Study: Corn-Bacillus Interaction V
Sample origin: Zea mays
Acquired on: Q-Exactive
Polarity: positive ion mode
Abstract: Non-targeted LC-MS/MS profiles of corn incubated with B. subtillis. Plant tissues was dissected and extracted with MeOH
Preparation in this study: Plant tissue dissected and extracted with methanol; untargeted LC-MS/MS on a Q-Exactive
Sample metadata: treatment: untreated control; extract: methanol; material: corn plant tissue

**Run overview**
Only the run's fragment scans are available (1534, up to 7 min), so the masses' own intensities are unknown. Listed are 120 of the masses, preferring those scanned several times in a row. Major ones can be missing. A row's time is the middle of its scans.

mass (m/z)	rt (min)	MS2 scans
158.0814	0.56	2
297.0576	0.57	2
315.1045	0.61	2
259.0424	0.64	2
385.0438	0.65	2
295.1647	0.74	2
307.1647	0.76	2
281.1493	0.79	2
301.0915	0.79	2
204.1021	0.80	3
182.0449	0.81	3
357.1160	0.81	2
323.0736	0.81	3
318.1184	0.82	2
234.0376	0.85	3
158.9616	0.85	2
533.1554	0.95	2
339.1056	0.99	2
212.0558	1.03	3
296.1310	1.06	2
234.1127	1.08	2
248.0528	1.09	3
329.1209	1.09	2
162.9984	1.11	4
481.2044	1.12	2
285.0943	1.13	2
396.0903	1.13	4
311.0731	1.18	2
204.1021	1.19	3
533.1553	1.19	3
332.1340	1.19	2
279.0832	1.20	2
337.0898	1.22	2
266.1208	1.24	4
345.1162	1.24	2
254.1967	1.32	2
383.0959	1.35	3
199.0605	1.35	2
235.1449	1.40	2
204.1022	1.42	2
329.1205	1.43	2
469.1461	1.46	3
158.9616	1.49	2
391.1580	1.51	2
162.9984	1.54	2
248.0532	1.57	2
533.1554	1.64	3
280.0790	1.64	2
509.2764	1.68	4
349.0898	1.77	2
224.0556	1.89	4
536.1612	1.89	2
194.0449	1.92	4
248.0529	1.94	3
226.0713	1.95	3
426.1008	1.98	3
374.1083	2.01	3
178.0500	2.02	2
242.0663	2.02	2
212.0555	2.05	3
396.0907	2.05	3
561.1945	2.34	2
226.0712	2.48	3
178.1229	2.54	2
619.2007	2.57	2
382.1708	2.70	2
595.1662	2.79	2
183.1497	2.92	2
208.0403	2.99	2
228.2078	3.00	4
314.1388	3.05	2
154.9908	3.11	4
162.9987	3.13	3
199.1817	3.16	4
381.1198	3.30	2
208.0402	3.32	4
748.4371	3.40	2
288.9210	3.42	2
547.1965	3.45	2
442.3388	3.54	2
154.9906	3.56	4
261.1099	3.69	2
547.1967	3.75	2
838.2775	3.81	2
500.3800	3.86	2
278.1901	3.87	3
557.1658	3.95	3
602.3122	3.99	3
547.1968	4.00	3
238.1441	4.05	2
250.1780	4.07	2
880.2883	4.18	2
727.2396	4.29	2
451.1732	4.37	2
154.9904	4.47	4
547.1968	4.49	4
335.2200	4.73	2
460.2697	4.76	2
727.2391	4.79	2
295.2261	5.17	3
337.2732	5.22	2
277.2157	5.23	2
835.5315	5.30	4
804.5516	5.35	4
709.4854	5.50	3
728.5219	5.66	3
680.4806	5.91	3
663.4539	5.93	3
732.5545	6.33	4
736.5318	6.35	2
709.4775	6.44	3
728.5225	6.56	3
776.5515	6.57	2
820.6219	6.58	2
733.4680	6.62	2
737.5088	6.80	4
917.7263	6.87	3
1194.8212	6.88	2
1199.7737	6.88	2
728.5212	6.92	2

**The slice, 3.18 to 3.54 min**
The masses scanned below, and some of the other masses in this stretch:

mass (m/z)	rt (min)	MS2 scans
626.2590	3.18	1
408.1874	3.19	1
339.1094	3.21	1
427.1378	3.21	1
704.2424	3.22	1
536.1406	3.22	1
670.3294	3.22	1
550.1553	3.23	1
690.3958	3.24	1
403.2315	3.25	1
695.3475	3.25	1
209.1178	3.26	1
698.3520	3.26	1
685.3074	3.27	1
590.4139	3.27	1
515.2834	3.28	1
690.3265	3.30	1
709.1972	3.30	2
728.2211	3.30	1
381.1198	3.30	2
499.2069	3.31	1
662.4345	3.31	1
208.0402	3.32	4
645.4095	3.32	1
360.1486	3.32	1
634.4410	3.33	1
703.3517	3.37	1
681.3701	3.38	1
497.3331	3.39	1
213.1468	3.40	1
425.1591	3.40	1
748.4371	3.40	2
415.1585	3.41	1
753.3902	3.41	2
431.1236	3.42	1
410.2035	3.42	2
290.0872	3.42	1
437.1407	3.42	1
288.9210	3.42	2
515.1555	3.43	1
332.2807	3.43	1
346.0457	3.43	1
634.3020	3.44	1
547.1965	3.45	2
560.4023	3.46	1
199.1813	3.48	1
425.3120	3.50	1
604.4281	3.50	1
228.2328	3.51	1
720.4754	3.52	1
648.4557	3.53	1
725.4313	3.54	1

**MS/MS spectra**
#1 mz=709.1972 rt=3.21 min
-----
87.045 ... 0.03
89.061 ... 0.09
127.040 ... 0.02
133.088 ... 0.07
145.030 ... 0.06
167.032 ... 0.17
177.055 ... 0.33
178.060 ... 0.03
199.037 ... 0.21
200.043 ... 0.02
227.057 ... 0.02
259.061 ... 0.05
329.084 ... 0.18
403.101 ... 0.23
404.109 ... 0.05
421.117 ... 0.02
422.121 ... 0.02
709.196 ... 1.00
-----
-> [M+Na]+ of C30H38O18; a weak lead is COc1cc(C=CC(=O)OC2C(O)C(CO)OC2(COC(C)=O)OC2OC(COC(C)=O)C(O)C(OC(C)=O)C2OC(C)=O)ccc1O or something close to it. Confidence 0.50. Class: Carboxylic acids and derivatives.
Annotated peaks: m/z 709.196 precursor; m/z 421.117 C13H25O15+; m/z 329.084 C12H18NaO9+; m/z 259.061 C14H11O5+; m/z 199.037 C10H8NaO3+; m/z 177.055 C10H9O3+; m/z 167.032 C6H8NaO4+; m/z 127.040 C6H7O3+; m/z 89.061 C4H9O2+; m/z 87.045 C4H7O2+

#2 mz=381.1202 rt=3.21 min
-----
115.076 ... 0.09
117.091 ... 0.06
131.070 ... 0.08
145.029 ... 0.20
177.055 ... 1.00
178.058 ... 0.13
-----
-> Composition C18H21O9+; not identified further. Confidence 0.96. Class: Cinnamic acids and derivatives.
Annotated peaks: m/z 177.055 C10H9O3+; m/z 145.029 C9H5O2+; m/z 131.070 C6H11O3+; m/z 117.091 C6H13O2+; m/z 115.076 C6H11O2+

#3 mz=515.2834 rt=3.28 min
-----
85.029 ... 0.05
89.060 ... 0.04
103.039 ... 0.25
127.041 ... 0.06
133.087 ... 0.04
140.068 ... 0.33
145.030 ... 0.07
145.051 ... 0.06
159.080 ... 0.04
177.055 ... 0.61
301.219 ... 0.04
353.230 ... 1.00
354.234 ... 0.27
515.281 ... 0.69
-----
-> Tentative composition C24H44NaO10+. A better scan would help confirm this. Confidence 0.71.
Annotated peaks: m/z 515.281 precursor; m/z 353.230 C18H34NaO5+; m/z 177.055 C10H9O3+; m/z 159.080 C11H11O+; m/z 133.087 C6H13O3+; m/z 103.039 C4H7O3+; m/z 89.060 C4H9O2+; m/z 85.029 C4H5O2+

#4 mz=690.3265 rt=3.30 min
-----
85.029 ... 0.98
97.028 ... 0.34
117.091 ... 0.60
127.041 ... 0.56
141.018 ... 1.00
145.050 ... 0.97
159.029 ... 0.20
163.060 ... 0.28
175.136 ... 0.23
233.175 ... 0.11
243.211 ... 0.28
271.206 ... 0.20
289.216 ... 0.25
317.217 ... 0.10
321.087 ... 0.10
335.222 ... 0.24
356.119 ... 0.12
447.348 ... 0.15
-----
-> Small ions: 97.028 C5H5O2+, 85.029 C4H5O2+.

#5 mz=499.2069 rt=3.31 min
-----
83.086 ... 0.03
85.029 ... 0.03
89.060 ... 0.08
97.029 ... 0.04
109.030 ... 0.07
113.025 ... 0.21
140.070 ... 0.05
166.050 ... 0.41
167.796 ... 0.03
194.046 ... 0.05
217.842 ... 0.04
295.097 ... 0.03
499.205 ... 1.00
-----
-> Small ions: 97.029 C5H5O2+, 89.060 C4H9O2+, 83.086 C6H11+.

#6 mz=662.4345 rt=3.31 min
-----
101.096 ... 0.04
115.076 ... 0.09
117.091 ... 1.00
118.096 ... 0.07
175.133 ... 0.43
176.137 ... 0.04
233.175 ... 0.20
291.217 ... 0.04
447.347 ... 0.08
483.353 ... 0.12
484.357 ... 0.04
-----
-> Small ions: 117.091 C6H13O2+, 115.076 C6H11O2+.

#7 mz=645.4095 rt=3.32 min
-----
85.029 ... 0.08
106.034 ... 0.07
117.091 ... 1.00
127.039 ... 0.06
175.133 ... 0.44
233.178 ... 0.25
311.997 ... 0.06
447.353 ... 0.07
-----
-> Small ions: 127.039 C6H7O3+, 85.029 C4H5O2+.

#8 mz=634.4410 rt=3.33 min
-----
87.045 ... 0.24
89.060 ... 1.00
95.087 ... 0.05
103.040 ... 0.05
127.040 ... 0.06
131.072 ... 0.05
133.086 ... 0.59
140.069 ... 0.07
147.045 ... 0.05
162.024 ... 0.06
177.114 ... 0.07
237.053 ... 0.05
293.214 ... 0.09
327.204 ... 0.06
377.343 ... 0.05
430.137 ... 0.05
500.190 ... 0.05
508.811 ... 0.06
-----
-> Ion C29H64NO13+, likely [M+NH4]+ of C29H60O13; structure open. A better scan would help confirm this. Confidence 0.85.
Annotated peaks: m/z 147.045 C9H7O2+; m/z 133.086 C6H13O3+; m/z 89.060 C4H9O2+; m/z 87.045 C4H7O2+

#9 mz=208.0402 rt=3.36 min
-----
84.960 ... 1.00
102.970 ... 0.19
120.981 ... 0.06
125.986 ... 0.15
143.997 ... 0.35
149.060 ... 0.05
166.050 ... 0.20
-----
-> Reads as calcium adduct ion (CaC7H10N3O2+). A better scan would help confirm this. Confidence 0.75.

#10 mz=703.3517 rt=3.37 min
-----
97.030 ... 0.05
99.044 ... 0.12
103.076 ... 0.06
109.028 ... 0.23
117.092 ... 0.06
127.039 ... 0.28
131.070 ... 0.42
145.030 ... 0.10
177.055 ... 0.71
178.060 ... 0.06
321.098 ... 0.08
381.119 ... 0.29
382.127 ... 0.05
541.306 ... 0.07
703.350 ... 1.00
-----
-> Small ions: 131.070 C6H11O3+, 127.039 C6H7O3+, 99.044 C5H7O2+.

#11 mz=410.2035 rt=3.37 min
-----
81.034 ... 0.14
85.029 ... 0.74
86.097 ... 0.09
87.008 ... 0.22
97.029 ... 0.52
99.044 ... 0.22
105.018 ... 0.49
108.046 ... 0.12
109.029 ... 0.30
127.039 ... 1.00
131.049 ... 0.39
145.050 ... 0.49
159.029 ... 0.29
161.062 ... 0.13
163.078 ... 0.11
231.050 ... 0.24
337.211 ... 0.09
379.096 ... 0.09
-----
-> Ion C17H32NO10+, likely [M+NH4]+ of C17H28O10; structure open. Confidence 0.89.
Annotated peaks: m/z 159.029 C6H7O5+; m/z 145.050 C6H9O4+; m/z 131.049 C9H7O+; m/z 127.039 C6H7O3+; m/z 109.029 C6H5O2+; m/z 105.018 C3H5O4+; m/z 99.044 C5H7O2+; m/z 97.029 C5H5O2+; m/z 87.008 C3H3O3+; m/z 85.029 C4H5O2+; m/z 81.034 C5H5O+
Structure candidates for C17H28O10 [M+NH4]+, most likely first: CCCCCCCC(=O)OC1OC(COC(=O)CC(=O)O)C(O)C(O)C1O (in silico): 19%; none of these: 81%

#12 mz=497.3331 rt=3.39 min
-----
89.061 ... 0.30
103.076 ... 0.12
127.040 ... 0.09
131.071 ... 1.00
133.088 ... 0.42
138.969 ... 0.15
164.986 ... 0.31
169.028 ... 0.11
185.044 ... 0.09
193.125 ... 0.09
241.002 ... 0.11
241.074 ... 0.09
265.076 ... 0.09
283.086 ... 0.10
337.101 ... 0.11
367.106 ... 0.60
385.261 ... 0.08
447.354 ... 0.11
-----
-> Small ions: 131.071 C6H11O3+, 103.076 C5H11O2+.

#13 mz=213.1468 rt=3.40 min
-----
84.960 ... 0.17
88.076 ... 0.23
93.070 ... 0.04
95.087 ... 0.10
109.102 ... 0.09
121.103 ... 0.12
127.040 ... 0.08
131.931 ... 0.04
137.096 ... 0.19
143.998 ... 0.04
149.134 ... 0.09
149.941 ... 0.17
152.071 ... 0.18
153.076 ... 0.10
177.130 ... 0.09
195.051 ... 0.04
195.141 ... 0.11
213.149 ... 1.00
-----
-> Tentative composition C12H21O3+.

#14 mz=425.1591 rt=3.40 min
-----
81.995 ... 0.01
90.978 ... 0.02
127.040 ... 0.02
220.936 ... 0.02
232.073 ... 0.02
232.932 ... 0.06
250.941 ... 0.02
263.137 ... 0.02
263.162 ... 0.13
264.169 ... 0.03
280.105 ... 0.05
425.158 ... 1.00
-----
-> Tentative composition C22H26NaO7+. This ion alone may not settle the call.

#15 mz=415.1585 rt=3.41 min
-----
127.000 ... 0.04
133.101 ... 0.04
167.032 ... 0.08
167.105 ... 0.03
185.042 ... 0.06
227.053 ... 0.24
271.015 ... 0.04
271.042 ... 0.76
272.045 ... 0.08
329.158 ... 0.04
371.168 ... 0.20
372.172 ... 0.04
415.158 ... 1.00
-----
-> Comes out with scan 11, and together they fit one molecule, C17H28O10, as [M+NH4]+ there and [M+Na]+ here. The ion is then C17H28NaO10+.
Annotated peaks: m/z 415.158 precursor; m/z 371.168 C16H28NaO8+ loss of CO2; m/z 329.158 C14H26NaO7+ loss of C3H2O3; m/z 271.042 C9H12NaO8+; m/z 227.053 C8H12NaO6+; m/z 185.042 C6H10NaO5+; m/z 167.105 C8H16NaO2+; m/z 167.032 C6H8NaO4+; m/z 133.101 C10H13+; m/z 127.000 C3H4NaO4+
Structure candidates for C17H28O10 [M+Na]+, most likely first: CCCCCCCC(=O)OC1OC(COC(=O)CC(=O)O)C(O)C(O)C1O (in silico): 19%; none of these: 81%

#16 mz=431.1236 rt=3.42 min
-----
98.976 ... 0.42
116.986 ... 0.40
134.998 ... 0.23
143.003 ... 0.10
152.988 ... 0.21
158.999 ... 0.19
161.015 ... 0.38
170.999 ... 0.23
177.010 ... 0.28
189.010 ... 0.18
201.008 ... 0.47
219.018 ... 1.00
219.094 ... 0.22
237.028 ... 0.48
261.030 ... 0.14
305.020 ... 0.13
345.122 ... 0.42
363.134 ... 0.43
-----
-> Mass differences fit C3H2O3 to 345.122. Ranked ion formulas (unconfirmed): C16H23N4O8S+, score 0.16.

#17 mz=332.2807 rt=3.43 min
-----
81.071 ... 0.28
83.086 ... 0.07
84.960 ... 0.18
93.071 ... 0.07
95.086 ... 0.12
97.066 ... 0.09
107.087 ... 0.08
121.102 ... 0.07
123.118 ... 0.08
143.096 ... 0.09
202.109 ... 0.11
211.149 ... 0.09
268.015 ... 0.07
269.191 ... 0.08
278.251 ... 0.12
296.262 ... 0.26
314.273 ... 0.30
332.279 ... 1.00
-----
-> Tentative composition C18H38NO4+. A better scan would help confirm this.

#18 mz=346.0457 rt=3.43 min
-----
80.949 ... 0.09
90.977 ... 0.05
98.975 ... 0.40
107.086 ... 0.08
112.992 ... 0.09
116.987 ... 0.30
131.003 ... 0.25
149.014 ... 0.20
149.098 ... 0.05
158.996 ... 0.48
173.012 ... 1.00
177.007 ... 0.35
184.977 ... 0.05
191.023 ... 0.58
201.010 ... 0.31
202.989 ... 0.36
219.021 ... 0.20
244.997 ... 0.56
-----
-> Reads as metal adduct ion. Confidence 0.80.

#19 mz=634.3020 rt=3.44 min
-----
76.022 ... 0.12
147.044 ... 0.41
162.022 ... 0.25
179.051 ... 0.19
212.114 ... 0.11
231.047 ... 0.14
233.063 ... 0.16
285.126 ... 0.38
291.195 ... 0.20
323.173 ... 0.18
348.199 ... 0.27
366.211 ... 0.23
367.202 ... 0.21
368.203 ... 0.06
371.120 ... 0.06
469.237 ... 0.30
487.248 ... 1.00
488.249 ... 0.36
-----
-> Ion C28H48N3O11S+, likely [M+H]+ of C28H47N3O11S; structure open. Confidence 0.75.
Annotated peaks: m/z 487.248 C23H39N2O7S+; m/z 348.199 C20H30NO2S+; m/z 323.173 C17H25NO5+•; m/z 291.195 C18H27O3+; m/z 212.114 C7H18NO6+; m/z 179.051 C8H9N3S+•; m/z 162.022 C5H8NO3S+; m/z 147.044 C9H7O2+; m/z 76.022 C2H6NS+
Structure candidates for C28H47N3O11S [M+H]+, most likely first: CCCCCC(O)C=CC1C(SCC(NC(=O)CCC(N)C(=O)O)C(=O)NCC(=O)O)CC(O)C1CC(O)CCC(=O)O (in silico): 15%; none of these: 85%

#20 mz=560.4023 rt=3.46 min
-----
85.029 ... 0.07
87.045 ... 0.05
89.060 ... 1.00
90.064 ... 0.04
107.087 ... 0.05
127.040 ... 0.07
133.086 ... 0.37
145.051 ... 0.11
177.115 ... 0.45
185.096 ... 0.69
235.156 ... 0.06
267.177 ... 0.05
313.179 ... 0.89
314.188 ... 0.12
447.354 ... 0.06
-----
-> Small ions: 127.040 C6H7O3+, 89.060 C4H9O2+, 87.045 C4H7O2+, 85.029 C4H5O2+.

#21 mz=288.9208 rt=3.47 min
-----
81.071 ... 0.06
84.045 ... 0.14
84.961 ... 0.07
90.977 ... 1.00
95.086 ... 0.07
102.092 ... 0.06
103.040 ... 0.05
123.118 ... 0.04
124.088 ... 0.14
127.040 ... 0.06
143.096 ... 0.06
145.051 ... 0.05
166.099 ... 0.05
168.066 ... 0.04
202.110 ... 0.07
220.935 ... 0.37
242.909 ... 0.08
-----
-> Reads as inorganic or metal-containing ion. A better scan would help confirm this. Confidence 0.76.

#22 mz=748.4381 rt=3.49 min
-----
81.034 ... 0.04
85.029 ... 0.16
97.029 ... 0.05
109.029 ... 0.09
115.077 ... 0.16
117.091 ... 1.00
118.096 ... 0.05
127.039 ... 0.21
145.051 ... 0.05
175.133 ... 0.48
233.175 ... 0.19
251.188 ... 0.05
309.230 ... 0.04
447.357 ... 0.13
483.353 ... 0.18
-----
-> Small ions: 127.039 C6H7O3+, 97.029 C5H5O2+, 85.029 C4H5O2+.

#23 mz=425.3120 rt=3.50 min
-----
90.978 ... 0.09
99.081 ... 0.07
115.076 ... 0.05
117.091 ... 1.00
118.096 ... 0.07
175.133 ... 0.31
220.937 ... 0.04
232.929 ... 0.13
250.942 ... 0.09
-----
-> [M+H]+ of C21H44O8, probably PPG (7), CC(O)COC(C)COC(C)COC(C)COC(C)COC(C)COC(C)CO. Confidence 0.77. Class: Organooxygen compounds.
Annotated peaks: m/z 175.133 C9H19O3+; m/z 117.091 C6H13O2+; m/z 115.076 C6H11O2+; m/z 99.081 C6H11O+
Structure candidates for C21H44O8 [M+H]+, most likely first: PPG (7), CC(O)COC(C)COC(C)COC(C)COC(C)COC(C)COC(C)CO: 77%; CC(O)COCC(C)OCC(C)OCC(C)OCC(C)OCC(C)OCC(C)O: 4%; none of these: 19%

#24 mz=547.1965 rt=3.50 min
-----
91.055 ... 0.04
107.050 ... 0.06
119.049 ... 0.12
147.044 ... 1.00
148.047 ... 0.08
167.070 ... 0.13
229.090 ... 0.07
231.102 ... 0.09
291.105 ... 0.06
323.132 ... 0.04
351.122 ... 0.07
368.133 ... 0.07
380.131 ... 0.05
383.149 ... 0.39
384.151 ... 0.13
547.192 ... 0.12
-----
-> Ion C31H31O9+, likely [M+H]+ of C31H30O9; structure open. Confidence 0.74.
Annotated peaks: m/z 547.192 precursor; m/z 383.149 C22H23O6+; m/z 351.122 C21H19O5+; m/z 231.102 C14H15O3+; m/z 167.070 C9H11O3+; m/z 147.044 C9H7O2+; m/z 119.049 C8H7O+; m/z 91.055 C7H7+

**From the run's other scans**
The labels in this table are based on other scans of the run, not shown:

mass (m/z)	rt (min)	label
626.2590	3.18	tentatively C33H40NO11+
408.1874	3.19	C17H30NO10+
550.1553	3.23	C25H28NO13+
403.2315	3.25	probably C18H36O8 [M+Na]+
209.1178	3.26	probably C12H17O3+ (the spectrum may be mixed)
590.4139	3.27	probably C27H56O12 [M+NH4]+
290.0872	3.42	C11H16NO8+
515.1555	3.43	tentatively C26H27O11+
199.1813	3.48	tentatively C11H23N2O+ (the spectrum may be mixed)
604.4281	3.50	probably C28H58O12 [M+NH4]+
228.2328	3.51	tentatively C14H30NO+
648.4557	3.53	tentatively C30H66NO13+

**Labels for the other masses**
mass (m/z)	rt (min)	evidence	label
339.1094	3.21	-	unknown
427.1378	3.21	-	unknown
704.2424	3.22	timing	probably [M+NH4]+ of the molecule that gives 709.1972 (C30H38O18)
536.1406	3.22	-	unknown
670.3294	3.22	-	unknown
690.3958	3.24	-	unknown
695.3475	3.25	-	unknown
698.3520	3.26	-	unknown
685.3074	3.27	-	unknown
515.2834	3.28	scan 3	tentatively C24H44NaO10+
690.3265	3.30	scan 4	unknown
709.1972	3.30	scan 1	tentatively COc1cc(C=CC(=O)OC2C(O)C(CO)OC2(COC(C)=O)OC2OC(COC(C)=O)C(O)C(OC(C)=O)C2OC(C)=O)ccc1O or an isomer, C30H38O18 [M+Na]+
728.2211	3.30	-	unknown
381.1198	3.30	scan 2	C18H21O9+
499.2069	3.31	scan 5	unknown
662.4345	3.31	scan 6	unknown
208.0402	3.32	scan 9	probably a calcium adduct ion
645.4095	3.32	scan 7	unknown
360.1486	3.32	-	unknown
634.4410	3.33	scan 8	probably C29H60O13 [M+NH4]+
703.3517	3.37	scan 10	unknown
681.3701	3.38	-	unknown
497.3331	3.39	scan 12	unknown
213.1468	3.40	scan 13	tentatively C12H21O3+
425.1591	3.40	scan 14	tentatively C22H26NaO7+
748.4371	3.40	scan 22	unknown
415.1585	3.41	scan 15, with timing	probably [M+Na]+ of the molecule that gives 410.2035 (C17H28O10)
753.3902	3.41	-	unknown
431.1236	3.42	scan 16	unknown
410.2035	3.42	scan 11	probably C17H28O10 [M+NH4]+
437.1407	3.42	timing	probably [M+2Na-H]+ of the molecule that gives 410.2035 (C17H28O10)
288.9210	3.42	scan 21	probably an inorganic or metal-containing ion
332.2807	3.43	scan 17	tentatively C18H38NO4+
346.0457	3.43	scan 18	probably a metal adduct ion
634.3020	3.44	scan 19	probably C28H47N3O11S [M+H]+
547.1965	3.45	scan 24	probably C31H30O9 [M+H]+
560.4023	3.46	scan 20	unknown
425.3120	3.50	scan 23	likely PPG (7), C21H44O8 [M+H]+, usually a lab contaminant
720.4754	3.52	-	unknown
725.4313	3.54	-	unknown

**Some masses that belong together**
- At 3.30 min, 2 masses probably come from one molecule, tentatively COc1cc(C=CC(=O)OC2C(O)C(CO)OC2(COC(C)=O)OC2OC(COC(C)=O)C(O)C(OC(C)=O)C2OC(C)=O)ccc1O or an isomer (C30H38O18): 709.1972 [M+Na]+ and 704.2424 [M+NH4]+.
- At 3.42 min, 3 masses probably come from one molecule, C17H28O10: 410.2035 [M+NH4]+, 415.1585 [M+Na]+ and 437.1407 [M+2Na-H]+.